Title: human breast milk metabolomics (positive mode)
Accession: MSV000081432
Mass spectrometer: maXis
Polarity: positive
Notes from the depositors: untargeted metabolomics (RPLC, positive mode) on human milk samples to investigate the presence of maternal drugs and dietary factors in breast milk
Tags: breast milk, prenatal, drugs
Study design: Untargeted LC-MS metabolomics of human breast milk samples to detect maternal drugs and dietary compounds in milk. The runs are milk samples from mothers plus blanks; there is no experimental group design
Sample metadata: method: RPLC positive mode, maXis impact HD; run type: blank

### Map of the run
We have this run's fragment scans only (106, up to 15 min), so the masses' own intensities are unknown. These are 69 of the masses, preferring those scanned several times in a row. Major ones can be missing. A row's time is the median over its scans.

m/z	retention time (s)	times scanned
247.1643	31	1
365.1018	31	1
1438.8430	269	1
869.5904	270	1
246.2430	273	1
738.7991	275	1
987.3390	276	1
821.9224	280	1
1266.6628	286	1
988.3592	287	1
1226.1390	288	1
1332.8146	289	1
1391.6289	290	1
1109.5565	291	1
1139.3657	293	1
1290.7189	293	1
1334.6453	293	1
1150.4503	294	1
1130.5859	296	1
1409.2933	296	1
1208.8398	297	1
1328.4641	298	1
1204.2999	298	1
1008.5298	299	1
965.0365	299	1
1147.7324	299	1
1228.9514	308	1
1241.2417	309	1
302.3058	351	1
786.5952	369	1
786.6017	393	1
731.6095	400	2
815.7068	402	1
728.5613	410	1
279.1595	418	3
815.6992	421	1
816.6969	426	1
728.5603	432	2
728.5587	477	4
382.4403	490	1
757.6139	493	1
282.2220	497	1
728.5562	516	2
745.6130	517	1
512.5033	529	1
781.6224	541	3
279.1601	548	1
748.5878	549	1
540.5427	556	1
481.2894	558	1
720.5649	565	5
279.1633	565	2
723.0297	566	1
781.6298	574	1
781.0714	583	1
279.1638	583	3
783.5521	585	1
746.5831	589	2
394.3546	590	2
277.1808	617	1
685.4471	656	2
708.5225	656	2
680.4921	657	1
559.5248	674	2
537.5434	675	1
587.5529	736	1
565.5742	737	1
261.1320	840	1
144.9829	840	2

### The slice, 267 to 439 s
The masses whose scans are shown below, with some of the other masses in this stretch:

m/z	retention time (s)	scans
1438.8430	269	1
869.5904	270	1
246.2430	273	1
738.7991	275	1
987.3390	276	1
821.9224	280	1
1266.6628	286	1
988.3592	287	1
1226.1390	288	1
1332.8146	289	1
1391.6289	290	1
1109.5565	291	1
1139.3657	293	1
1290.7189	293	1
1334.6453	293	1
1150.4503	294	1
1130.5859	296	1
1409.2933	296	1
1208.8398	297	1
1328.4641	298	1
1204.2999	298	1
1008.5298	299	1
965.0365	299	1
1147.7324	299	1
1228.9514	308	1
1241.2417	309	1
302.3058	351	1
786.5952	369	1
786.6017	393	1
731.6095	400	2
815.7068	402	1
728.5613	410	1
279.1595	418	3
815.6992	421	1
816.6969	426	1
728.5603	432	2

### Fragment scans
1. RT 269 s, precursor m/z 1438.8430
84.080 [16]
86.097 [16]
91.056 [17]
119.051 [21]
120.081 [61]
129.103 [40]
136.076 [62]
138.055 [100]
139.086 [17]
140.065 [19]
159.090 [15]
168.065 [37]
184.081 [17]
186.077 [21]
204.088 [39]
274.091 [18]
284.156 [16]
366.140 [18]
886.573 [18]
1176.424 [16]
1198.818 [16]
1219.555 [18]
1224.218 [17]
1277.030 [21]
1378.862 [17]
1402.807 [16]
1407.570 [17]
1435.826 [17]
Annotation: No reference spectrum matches. No confident formula. Fragments with one fitting formula: 86.097 C5H12N+, 84.080 C5H10N+.

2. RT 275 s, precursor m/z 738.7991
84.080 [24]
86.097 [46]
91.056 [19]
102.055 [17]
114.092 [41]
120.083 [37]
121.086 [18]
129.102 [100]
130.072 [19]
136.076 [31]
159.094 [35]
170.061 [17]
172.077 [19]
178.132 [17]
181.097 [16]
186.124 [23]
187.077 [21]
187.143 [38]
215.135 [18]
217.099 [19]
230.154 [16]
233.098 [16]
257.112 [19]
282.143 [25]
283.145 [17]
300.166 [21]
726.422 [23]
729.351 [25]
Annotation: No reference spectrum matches. No confident formula. Fragments with one fitting formula: 102.055 C4H8NO2+, 86.097 C5H12N+, 84.080 C5H10N+.

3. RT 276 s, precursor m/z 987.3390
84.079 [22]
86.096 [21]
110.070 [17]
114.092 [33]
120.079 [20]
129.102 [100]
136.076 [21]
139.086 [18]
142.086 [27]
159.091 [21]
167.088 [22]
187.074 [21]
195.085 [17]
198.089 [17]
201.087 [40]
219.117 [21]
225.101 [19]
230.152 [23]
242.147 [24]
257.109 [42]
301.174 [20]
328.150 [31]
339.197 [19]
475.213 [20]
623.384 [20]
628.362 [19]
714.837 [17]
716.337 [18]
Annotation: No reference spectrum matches. No confident formula. Fragments with one fitting formula: 86.096 C5H12N+, 84.079 C5H10N+.

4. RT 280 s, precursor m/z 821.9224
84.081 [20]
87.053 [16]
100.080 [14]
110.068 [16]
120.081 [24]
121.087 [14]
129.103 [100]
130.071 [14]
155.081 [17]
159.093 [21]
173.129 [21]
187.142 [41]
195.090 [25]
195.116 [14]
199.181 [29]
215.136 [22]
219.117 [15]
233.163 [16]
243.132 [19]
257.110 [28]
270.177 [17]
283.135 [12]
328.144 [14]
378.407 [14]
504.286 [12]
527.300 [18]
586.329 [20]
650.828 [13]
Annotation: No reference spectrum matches. No confident formula. Fragments with one fitting formula: 120.081 C8H10N+, 84.081 C5H10N+.

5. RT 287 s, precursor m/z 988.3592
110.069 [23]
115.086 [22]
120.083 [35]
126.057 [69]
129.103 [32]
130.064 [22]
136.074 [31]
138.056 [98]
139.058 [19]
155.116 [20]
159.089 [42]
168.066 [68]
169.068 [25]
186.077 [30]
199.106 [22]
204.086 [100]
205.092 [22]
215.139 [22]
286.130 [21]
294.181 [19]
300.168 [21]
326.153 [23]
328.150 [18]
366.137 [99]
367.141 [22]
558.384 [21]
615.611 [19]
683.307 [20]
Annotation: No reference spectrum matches. No confident formula. Fragments with one fitting formula: 126.057 C6H8NO2+, 115.086 C5H11N2O+.

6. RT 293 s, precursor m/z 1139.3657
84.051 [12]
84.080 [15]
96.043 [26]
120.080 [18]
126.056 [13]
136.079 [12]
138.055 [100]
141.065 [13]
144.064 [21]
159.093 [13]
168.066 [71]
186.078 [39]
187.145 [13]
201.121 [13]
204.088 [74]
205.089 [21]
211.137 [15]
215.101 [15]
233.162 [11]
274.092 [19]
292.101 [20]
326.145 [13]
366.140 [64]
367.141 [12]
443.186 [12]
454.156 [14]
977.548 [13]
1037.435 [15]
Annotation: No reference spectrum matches. No confident formula. Fragments with one fitting formula: 84.080 C5H10N+.

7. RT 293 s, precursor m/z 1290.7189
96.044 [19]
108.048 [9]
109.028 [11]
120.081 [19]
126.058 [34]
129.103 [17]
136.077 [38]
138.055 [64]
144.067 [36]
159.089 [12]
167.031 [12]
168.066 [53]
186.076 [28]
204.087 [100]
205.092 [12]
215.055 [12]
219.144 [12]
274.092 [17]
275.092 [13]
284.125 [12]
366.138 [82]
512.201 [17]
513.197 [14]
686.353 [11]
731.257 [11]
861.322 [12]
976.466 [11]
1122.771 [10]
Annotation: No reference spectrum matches. No confident formula.

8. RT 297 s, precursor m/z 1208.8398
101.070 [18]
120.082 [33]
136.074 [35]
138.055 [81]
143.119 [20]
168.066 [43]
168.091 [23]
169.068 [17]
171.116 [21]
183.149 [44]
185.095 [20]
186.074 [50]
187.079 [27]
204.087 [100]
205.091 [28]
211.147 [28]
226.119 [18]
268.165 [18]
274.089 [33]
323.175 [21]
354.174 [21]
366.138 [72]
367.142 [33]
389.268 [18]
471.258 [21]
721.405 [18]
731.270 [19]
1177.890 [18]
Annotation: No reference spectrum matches. No confident formula. Fragments with one fitting formula: 120.082 C8H10N+, 101.070 C4H9N2O+.

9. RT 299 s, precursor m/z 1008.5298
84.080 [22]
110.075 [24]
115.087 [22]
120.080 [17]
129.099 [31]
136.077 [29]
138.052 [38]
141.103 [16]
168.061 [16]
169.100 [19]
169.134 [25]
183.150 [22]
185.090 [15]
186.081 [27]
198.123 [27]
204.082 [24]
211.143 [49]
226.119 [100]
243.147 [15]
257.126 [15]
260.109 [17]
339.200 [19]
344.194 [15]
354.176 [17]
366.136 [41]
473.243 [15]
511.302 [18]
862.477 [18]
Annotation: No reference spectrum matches. No confident formula. Neutral losses: C6H10O4 to 862.477. Fragments with one fitting formula: 115.087 C5H11N2O+, 84.080 C5H10N+.

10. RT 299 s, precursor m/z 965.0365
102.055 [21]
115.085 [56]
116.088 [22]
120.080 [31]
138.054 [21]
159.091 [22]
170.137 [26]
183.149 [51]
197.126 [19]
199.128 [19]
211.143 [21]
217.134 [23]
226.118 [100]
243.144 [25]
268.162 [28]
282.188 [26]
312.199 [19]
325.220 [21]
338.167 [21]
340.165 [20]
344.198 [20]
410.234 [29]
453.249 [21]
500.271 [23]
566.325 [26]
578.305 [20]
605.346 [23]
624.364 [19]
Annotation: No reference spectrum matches. No confident formula. Fragments with one fitting formula: 115.085 C5H11N2O+, 102.055 C4H8NO2+.

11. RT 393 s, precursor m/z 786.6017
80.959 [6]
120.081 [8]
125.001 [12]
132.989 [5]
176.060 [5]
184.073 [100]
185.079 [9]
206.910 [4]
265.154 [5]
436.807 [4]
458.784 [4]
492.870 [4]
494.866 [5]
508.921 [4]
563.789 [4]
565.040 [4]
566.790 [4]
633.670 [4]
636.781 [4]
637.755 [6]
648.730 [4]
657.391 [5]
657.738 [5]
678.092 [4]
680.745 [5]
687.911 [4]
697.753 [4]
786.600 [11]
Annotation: Fragments are those of a phosphatidylcholine. Mass fits PC 36:2, C44H84NO8P, as [M+H]+.
Annotated peaks: m/z 120.081 C8H10N+; m/z 125.001 C2H6O4P+; m/z 184.073 C5H15NO4P+; m/z 786.600 C44H85NO8P+ (precursor)

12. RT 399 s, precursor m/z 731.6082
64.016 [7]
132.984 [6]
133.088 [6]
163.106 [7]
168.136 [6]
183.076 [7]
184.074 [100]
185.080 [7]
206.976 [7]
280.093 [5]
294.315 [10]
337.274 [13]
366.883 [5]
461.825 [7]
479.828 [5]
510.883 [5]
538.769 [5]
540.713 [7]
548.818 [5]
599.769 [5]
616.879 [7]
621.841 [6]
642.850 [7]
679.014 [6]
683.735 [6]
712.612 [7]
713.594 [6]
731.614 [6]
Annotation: Level 3: SM 36:1;O2 | C41H83N2O6P | [M+H]+.
Annotated peaks: m/z 163.106 C6H15N2O3+; m/z 183.076 C8H11N2O3+; m/z 184.074 C5H15NO4P+; m/z 280.093 C10H19NO6P+; m/z 294.315 C20H40N+; m/z 713.594 C41H82N2O5P+ (H2O lost); m/z 731.614 C41H84N2O6P+ (precursor)

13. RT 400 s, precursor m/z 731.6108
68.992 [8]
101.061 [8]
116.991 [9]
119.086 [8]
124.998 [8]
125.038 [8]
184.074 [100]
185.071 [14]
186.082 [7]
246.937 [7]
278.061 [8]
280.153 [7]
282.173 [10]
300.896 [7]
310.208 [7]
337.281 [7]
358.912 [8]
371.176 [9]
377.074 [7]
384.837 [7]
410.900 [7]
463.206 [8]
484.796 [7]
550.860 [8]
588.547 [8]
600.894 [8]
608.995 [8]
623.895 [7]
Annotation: Fragments are those of a sphingomyelin. Mass fits SM 36:1;O2, C41H83N2O6P, as [M+H]+. Sum composition; the individual chains are not resolved.
Annotated peaks: m/z 101.061 C5H9O2+; m/z 119.086 C9H11+; m/z 124.998 C4HN2O3+; m/z 184.074 C5H15NO4P+; m/z 588.547 C35H75NO3P+

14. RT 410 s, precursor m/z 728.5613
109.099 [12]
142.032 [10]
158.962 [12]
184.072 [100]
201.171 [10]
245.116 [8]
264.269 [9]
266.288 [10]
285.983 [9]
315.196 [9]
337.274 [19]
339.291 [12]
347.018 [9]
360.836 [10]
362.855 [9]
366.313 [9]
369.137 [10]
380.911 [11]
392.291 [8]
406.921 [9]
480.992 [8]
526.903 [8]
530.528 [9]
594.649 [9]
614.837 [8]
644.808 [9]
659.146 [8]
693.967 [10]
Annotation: Tentative composition C41H79NO7P+. Estimated probability 0.57.
Annotated peaks: m/z 264.269 C18H34N+; m/z 337.274 C21H37O3+; m/z 339.291 C21H39O3+; m/z 392.291 C20H43NO4P+; m/z 530.528 C36H68NO+

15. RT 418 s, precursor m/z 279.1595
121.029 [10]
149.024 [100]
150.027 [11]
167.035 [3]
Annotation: Tentatively Dibutyl phthalate, CCCCOC(=O)c1ccccc1C(=O)OCCCC or a related isomer (C16H22O4, [M+H]+). Estimated probability 0.52. Class: Benzene and substituted derivatives.
Annotated peaks: m/z 121.029 C7H5O2+; m/z 149.024 C8H5O3+

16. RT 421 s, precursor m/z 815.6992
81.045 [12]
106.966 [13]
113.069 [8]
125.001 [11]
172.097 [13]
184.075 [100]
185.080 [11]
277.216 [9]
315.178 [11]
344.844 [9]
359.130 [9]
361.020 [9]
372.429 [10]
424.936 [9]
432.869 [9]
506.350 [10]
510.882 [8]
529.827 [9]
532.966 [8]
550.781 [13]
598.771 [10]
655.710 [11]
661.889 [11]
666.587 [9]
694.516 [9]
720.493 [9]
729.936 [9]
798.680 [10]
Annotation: Fragments are those of a sphingomyelin. Mass fits SM 42:1;O2, C47H95N2O6P, as [M+H]+.
Annotated peaks: m/z 125.001 C2H6O4P+; m/z 172.097 C8H14NO3+; m/z 277.216 C18H29O2+; m/z 798.680 C47H93NO6P+ (NH3 lost)

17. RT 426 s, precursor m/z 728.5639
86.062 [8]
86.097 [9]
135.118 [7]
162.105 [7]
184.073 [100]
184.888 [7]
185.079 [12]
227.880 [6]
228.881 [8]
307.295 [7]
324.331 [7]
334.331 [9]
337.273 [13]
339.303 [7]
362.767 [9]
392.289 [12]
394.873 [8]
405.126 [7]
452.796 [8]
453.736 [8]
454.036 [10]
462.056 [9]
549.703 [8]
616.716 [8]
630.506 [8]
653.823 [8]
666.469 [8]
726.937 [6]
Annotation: Level 4: C41H79NO7P+.
Annotated peaks: m/z 86.062 C4H8NO+; m/z 86.097 C5H12N+; m/z 135.118 C10H15+; m/z 184.073 C5H15NO4P+; m/z 337.273 C21H37O3+; m/z 339.303 C25H39+

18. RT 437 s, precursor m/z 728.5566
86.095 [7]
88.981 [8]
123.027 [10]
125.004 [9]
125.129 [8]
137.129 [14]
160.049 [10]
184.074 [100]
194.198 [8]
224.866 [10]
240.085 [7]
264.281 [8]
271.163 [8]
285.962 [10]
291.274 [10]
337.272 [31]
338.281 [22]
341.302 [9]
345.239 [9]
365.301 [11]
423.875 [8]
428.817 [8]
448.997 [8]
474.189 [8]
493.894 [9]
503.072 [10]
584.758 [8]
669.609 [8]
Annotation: Tentative composition C41H79NO7P+. Estimated probability 0.57.
Annotated peaks: m/z 184.074 C5H15NO4P+; m/z 337.272 C21H37O3+; m/z 338.281 C17H41NO3P+

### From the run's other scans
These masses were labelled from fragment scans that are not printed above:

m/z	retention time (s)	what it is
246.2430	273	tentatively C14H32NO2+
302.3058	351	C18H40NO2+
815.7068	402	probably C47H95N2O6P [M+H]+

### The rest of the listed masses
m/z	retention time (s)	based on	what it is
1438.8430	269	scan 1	unknown
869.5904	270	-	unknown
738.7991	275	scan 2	unknown
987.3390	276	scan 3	unknown
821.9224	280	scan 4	unknown
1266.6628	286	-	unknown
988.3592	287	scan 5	unknown
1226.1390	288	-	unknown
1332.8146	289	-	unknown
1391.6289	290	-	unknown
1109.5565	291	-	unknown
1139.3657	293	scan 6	unknown
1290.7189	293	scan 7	unknown
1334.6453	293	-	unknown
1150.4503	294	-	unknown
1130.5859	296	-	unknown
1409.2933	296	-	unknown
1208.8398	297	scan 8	unknown
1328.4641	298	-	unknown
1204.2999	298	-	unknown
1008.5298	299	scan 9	unknown
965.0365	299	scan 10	unknown
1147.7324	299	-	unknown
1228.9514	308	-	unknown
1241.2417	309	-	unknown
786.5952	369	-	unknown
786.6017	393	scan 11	PC 36:2, C44H84NO8P [M+H]+
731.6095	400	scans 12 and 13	SM 36:1;O2, C41H83N2O6P [M+H]+
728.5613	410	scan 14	tentatively C41H79NO7P+
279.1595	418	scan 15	tentatively Dibutyl phthalate or an isomer, C16H22O4 [M+H]+, usually a lab contaminant
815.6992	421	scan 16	SM 42:1;O2, C47H95N2O6P [M+H]+
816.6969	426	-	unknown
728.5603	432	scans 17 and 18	C41H79NO7P+